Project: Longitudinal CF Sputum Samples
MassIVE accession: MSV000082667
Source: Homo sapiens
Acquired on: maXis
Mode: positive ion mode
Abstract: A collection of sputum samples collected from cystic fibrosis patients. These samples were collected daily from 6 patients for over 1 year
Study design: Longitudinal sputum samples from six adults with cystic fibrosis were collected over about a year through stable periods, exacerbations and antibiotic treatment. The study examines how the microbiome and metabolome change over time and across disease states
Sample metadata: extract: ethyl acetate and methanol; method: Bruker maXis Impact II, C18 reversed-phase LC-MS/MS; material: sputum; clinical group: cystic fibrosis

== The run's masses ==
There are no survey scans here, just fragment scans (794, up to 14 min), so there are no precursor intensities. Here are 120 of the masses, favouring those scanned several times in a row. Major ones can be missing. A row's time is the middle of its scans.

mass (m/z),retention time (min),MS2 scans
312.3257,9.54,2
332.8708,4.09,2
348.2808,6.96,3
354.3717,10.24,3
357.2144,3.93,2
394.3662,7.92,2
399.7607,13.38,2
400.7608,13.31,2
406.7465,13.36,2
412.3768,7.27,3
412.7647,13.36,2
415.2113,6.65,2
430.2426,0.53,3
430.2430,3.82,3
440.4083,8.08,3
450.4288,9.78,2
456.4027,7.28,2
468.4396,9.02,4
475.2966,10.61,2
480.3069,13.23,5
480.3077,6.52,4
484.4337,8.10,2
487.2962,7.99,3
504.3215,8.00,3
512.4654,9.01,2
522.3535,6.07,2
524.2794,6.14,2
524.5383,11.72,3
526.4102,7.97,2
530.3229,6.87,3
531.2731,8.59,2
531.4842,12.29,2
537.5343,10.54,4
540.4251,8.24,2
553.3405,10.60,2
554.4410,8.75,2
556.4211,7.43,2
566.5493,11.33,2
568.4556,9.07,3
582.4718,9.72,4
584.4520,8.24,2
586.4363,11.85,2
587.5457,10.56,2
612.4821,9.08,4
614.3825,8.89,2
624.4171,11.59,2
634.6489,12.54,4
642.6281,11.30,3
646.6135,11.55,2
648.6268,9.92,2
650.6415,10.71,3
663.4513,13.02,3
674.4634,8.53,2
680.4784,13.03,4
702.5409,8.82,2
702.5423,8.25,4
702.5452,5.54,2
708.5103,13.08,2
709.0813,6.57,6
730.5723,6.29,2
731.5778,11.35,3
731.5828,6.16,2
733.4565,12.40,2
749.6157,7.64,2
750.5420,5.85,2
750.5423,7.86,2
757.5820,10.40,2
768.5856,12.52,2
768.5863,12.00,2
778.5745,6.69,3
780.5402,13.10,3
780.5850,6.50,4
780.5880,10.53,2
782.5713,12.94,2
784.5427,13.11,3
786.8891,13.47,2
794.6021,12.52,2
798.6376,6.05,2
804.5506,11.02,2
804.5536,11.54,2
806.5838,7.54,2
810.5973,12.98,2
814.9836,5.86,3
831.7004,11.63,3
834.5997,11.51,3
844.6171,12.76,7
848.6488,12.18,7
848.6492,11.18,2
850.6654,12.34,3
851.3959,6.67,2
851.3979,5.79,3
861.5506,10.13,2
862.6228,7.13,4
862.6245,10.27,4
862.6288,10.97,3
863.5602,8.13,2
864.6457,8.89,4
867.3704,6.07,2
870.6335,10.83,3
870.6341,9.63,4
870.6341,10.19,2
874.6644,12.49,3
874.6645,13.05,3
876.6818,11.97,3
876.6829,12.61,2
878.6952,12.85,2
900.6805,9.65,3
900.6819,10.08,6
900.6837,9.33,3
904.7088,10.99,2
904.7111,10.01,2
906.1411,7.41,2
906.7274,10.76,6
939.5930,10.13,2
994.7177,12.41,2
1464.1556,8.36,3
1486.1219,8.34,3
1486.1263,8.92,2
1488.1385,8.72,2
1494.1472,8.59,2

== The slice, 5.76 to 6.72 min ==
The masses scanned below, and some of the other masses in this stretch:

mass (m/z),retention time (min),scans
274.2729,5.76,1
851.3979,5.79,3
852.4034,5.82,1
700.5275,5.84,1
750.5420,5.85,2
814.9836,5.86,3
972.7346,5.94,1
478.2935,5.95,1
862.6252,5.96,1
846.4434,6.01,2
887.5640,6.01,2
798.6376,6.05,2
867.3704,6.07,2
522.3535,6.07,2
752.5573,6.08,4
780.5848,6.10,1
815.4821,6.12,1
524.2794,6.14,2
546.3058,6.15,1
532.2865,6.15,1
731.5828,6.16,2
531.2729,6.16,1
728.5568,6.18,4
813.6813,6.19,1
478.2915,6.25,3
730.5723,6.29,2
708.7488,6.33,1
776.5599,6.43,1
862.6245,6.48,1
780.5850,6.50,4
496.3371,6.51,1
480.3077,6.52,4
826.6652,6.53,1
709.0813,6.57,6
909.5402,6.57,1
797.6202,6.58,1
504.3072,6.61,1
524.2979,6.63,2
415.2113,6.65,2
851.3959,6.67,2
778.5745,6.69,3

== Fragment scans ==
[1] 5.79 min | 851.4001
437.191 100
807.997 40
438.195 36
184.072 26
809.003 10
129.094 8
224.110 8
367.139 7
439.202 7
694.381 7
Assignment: Best ion formula, uncertain: C48H60NaO12+. A better scan would help confirm this.
Annotated peaks:
- 367.139 = C18H23O8+

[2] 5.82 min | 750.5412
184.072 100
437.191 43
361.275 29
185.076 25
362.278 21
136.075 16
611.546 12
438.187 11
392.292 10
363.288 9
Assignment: Best ion formula, uncertain: C43H77NO7P+.
Annotated peaks:
- 363.288 = C23H39O3+
- 362.278 = C19H41NO3P+
- 361.275 = C23H37O3+
- 136.075 = C8H10NO+

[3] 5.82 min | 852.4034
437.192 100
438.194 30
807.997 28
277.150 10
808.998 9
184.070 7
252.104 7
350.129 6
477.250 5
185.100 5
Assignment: Best ion formula, uncertain: C48H60NaO12+. The selected precursor is its M+1 isotope peak.

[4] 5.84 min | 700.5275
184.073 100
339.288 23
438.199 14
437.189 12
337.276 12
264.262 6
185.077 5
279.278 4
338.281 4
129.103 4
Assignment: Best ion formula, uncertain: C39H75NO7P+.
Annotated peaks:
- 339.288 = C21H39O3+

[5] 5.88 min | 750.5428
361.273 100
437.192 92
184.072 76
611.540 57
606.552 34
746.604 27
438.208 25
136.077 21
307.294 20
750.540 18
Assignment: Best ion formula, uncertain: C43H77NO7P+. Likely class: Glycerophospholipids.
Annotated peaks:
- 750.540 = C43H77NO7P+ (precursor)
- 611.540 = C41H71O3+
- 361.273 = C23H37O3+
- 136.077 = C8H10NO+

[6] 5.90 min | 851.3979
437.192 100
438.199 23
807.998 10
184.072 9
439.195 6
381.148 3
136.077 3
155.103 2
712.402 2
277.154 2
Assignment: Best ion formula, uncertain: C48H60NaO12+.

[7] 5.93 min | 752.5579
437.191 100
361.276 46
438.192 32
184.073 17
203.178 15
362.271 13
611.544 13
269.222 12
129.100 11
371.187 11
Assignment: Best ion formula, uncertain: C43H79NO7P+. Some main peaks are unassigned, so the spectrum may be mixed.

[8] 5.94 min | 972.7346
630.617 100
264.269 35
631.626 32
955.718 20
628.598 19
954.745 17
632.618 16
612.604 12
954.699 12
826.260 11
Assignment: Likely the lipid Hex2Cer 42:2;O2 (C54H101NO13, [M+H]+).
Annotated peaks:
- 630.617 = C42H80NO2+
- 628.598 = C42H78NO2+
- 612.604 = C42H78NO+
- 264.269 = C18H34N+

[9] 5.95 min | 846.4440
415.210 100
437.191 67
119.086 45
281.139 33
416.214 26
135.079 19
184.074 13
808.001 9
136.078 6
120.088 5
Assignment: Ion C48H64NO12+, likely [2M+NH4]+ of C24H30O6; structure open. Another ion of the same compound would help confirm this.
Annotated peaks:
- 415.210 = C24H31O6+
- 281.139 = C15H21O5+
- 135.079 = C9H11O+
- 119.086 = C9H11+

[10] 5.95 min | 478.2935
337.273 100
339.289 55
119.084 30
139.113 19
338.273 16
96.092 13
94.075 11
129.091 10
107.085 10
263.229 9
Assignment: Level 3: LPE 18:2 | C23H44NO7P | [M+H]+. Double-bond position and branching are not determined.
Annotated peaks:
- 339.289 = C21H39O3+
- 337.273 = C21H37O3+
- 139.113 = C9H15O+
- 129.091 = C7H13O2+
- 119.084 = C9H11+
- 107.085 = C8H11+

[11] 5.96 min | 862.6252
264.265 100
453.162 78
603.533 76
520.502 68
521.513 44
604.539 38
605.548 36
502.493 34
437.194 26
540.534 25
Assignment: Best ion formula, uncertain: C46H88NO13+.
Annotated peaks:
- 605.548 = C39H73O4+
- 603.533 = C39H71O4+
- 540.534 = C34H70NO3+
- 502.493 = C34H64NO+
- 437.194 = C26H29O6+

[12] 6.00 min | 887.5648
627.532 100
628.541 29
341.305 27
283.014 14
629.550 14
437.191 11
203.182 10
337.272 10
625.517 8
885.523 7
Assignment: Likely the lipid PI 38:4 (C47H83O13P, [M+H]+).
Annotated peaks:
- 629.550 = C41H73O4+
- 627.532 = C41H71O4+
- 341.305 = C21H41O3+
- 337.272 = C21H37O3+
- 283.014 = C15H8O4P+

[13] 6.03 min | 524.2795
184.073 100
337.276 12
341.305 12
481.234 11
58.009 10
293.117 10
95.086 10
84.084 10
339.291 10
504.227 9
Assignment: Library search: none. No confident formula. Fragments with one fitting formula: 95.086 C7H11+.

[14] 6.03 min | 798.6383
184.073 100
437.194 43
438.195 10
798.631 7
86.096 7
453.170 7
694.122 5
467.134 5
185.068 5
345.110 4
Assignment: Level 3: PC O-38:3 | C46H88NO7P | [M+H]+. Only the total of carbons and double bonds is known.
Annotated peaks:
- 798.631 = C46H89NO7P+ (precursor)
- 86.096 = C5H12N+

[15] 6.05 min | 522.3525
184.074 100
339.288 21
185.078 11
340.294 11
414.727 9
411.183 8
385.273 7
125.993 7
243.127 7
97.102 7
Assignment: Best ion formula, uncertain: C26H53NO7P+.
Annotated peaks:
- 339.288 = C21H39O3+
- 97.102 = C7H13+

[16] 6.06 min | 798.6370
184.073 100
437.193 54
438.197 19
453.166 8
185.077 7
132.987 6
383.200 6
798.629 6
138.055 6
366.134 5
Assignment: [M+H]+ of PC O-38:3, C46H88NO7P (rule-based lipid annotation).
Annotated peaks:
- 798.629 = C46H89NO7P+ (precursor)
- 138.055 = C7H8NO2+

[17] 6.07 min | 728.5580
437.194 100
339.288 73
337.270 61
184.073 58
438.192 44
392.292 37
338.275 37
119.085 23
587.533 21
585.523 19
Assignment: Best ion formula, uncertain: C41H79NO7P+.
Annotated peaks:
- 585.523 = C39H69O3+
- 339.288 = C21H39O3+
- 337.270 = C21H37O3+
- 119.085 = C9H11+

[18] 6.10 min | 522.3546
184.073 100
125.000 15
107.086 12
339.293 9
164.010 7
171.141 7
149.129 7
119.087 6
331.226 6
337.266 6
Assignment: Ion formula C26H53NO7P+; adduct and structure open.
Annotated peaks:
- 164.010 = C4H7NO4P+
- 125.000 = C2H6O4P+
- 107.086 = C8H11+

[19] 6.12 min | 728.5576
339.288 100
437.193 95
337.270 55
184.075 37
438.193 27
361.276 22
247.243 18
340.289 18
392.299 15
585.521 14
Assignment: Best ion formula, uncertain: C41H79NO7P+.
Annotated peaks:
- 585.521 = C39H69O3+
- 339.288 = C21H39O3+
- 337.270 = C21H37O3+
- 247.243 = C18H31+

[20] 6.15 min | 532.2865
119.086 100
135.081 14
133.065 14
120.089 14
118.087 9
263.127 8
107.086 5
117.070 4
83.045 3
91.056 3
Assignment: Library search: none. No confident formula. Fragments with one fitting formula: 119.086 C9H11+, 118.087 C5H12NO2+.

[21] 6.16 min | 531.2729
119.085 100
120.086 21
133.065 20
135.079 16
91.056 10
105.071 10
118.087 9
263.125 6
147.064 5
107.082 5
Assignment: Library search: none. No confident formula. Fragments with one fitting formula: 119.085 C9H11+, 118.087 C5H12NO2+.

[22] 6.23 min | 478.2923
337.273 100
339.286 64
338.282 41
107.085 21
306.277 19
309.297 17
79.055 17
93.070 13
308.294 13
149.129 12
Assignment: lysophosphatidylethanolamine; LPE 18:2; C23H44NO7P; [M+H]+. The chain is known only by its carbons and double bonds.
Annotated peaks:
- 339.286 = C21H39O3+
- 338.282 = C17H41NO3P+
- 337.273 = C21H37O3+
- 308.294 = C20H38NO+
- 306.277 = C20H36NO+
- 107.085 = C8H11+
- 93.070 = C7H9+
- 79.055 = C6H7+

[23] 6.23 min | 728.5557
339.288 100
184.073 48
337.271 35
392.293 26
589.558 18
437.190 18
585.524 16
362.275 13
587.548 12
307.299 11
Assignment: Likely the lipid PE O-36:3 (C41H78NO7P, [M+H]+).
Annotated peaks:
- 589.558 = C39H73O3+
- 587.548 = C36H76O3P+
- 585.524 = C39H69O3+
- 339.288 = C21H39O3+
- 337.271 = C21H37O3+
- 307.299 = C21H39O+

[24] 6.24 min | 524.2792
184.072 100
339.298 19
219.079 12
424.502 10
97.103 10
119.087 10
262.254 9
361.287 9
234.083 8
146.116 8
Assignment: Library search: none. No confident formula.

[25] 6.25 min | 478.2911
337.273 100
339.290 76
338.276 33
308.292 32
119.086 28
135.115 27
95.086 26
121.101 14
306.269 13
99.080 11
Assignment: Best ion formula, uncertain: C23H45NO7P+.
Annotated peaks:
- 339.290 = C21H39O3+
- 337.273 = C21H37O3+
- 308.292 = C20H38NO+
- 135.115 = C10H15+
- 121.101 = C9H13+
- 119.086 = C9H11+
- 99.080 = C6H11O+
- 95.086 = C7H11+

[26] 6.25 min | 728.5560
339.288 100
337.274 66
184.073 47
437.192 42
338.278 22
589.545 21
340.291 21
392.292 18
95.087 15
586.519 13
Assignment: Best ion formula, uncertain: C41H79NO7P+.
Annotated peaks:
- 586.519 = C38H68NO3+
- 339.288 = C21H39O3+
- 337.274 = C21H37O3+

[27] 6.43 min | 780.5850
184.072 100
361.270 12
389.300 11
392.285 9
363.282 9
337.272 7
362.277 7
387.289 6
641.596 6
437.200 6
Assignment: Best ion formula, uncertain: C45H83NO7P+.
Annotated peaks:
- 387.289 = C25H39O3+
- 361.270 = C23H37O3+
- 337.272 = C21H37O3+

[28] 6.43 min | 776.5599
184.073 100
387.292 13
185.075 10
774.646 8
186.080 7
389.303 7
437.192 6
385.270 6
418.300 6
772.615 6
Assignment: Best ion formula, uncertain: C45H79NO7P+.
Annotated peaks:
- 389.303 = C25H41O3+

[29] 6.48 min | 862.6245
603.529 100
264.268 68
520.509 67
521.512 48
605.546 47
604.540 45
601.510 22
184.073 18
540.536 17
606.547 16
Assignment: Ion C46H88NO13+, likely [M+H]+ of C46H87NO13; structure open.
Annotated peaks:
- 605.546 = C39H73O4+
- 603.529 = C39H71O4+
- 540.536 = C34H70NO3+
- 520.509 = C34H66NO2+
- 264.268 = C18H34N+

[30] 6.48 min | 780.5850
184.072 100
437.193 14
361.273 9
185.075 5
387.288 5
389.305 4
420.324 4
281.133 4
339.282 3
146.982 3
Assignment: Best ion formula, uncertain: C45H83NO7P+.
Annotated peaks:
- 387.288 = C25H39O3+
- 361.273 = C23H37O3+

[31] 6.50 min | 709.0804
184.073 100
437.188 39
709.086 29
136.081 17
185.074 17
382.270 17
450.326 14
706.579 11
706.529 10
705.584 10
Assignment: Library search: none. No confident formula.

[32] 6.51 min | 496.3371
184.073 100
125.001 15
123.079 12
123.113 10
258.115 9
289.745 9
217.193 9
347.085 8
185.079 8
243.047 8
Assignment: Best ion formula, uncertain: C24H51NO7P+.
Annotated peaks:
- 217.193 = C16H25+
- 125.001 = C2H6O4P+
- 123.079 = C8H11O+

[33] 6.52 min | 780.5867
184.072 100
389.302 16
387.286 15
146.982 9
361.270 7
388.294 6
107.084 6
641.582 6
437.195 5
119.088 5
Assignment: Best ion formula, uncertain: C45H83NO7P+.
Annotated peaks:
- 389.302 = C25H41O3+
- 388.294 = C21H43NO3P+
- 387.286 = C25H39O3+
- 361.270 = C23H37O3+

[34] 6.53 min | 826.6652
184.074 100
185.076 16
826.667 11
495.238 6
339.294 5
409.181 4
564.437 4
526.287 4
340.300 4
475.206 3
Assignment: Level 3: PC O-40:3 | C48H92NO7P | [M+H]+. Sum composition; the individual chains are not resolved.
Annotated peaks:
- 826.667 = C48H93NO7P+ (precursor)
- 564.437 = C30H63NO6P+

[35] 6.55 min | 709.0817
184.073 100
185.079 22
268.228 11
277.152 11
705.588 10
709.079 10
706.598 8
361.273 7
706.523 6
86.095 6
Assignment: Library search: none. No confident formula. Fragments with one fitting formula: 86.095 C5H12N+.

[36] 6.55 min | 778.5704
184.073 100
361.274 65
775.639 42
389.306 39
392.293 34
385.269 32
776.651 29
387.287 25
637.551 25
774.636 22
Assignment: Best ion formula, uncertain: C45H81NO7P+.
Annotated peaks:
- 389.306 = C25H41O3+
- 387.287 = C25H39O3+
- 361.274 = C23H37O3+

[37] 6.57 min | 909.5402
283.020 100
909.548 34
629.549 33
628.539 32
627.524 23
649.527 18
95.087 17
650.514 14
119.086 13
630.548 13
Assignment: Tentatively the lipid PI 38:4 (C47H83O13P, [M+Na]+).
Annotated peaks:
- 909.548 = C47H83NaO13P+ (precursor)
- 119.086 = C9H11+

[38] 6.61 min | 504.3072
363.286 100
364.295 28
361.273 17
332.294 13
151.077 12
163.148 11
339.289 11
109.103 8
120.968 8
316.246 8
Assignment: lysophosphatidylethanolamine; LPE 20:3; C25H46NO7P; [M+H]+. The chain is known only by its carbons and double bonds.
Annotated peaks:
- 364.295 = C19H43NO3P+
- 363.286 = C23H39O3+
- 361.273 = C23H37O3+
- 339.289 = C21H39O3+
- 332.294 = C22H38NO+
- 316.246 = C17H34NO4+
- 163.148 = C12H19+
- 120.968 = C2H2O4P+

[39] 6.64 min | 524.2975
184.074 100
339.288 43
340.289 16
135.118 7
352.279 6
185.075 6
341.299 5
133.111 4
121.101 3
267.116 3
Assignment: [M+H]+ of LPS 18:1, C24H46NO9P.
Annotated peaks:
- 339.288 = C21H39O3+

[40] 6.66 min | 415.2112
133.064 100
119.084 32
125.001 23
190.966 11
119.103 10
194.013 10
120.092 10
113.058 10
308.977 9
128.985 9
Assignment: Best ion formula, uncertain: C24H31O6+.
Annotated peaks:
- 133.064 = C9H9O+
- 119.084 = C9H11+
- 113.058 = C6H9O2+
Chance of each structure for C24H30O6 [M+H]+:
- 0.15 Dimethyldibenzylidene sorbitol, Cc1ccc(C2OC3COC(c4ccc(C)c(C)c4)OC3C(C(O)CO)O2)cc1C
- 0.07 CCc1ccc(C2OC3COC(c4ccc(CC)cc4)OC3C(C(O)CO)O2)cc1
- 0.78 something else

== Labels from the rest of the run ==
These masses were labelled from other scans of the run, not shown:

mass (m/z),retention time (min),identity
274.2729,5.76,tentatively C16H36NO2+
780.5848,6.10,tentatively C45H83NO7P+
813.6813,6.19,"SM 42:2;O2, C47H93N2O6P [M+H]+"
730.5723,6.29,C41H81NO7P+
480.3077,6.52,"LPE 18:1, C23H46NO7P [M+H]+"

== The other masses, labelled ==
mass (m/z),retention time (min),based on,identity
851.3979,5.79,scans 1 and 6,tentatively C48H60NaO12+
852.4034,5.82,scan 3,perhaps an isotope peak of C48H60NaO12+
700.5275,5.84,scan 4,tentatively C39H75NO7P+
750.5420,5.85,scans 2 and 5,tentatively C43H77NO7P+
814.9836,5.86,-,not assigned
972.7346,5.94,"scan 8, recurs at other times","likely Hex2Cer 42:2;O2, C54H101NO13 [M+H]+ (perhaps background, or a peak's tail)"
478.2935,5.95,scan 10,"LPE 18:2, C23H44NO7P [M+H]+"
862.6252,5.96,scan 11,tentatively C46H88NO13+
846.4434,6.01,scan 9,probably C24H30O6 [2M+NH4]+
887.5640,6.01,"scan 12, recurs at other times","likely PI 38:4, C47H83O13P [M+H]+ (perhaps background, or a peak's tail)"
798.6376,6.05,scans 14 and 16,"PC O-38:3, C46H88NO7P [M+H]+"
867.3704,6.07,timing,probably [2M+K]+ of the molecule that gives 846.4434 (C24H30O6)
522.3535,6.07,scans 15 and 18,tentatively C26H53NO7P+
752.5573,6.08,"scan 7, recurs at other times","tentatively C43H79NO7P+ (the spectrum may be mixed) (perhaps background, or a peak's tail)"
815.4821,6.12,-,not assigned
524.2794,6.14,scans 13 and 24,not assigned
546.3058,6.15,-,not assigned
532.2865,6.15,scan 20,not assigned
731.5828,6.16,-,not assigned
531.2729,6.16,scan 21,not assigned
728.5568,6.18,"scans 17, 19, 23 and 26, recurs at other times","likely PE O-36:3, C41H78NO7P [M+H]+ (perhaps background, or a peak's tail)"
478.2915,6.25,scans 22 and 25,"LPE 18:2, C23H44NO7P [M+H]+"
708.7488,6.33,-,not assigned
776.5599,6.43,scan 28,tentatively C45H79NO7P+
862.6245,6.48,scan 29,probably C46H87NO13 [M+H]+
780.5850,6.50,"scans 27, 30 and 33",tentatively C45H83NO7P+
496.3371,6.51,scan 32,tentatively C24H51NO7P+
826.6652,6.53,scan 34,"PC O-40:3, C48H92NO7P [M+H]+"
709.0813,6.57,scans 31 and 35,not assigned
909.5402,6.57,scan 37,"tentatively PI 38:4, C47H83O13P [M+Na]+"
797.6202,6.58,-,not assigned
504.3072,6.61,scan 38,"LPE 20:3, C25H46NO7P [M+H]+"
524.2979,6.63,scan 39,"LPS 18:1, C24H46NO9P [M+H]+"
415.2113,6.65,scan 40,tentatively C24H31O6+
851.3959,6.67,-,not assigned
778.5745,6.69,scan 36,tentatively C45H81NO7P+

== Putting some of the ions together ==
- At 6.01 min, 2 masses probably come from one molecule, C24H30O6: 846.4434 [2M+NH4]+ and 867.3704 [2M+K]+.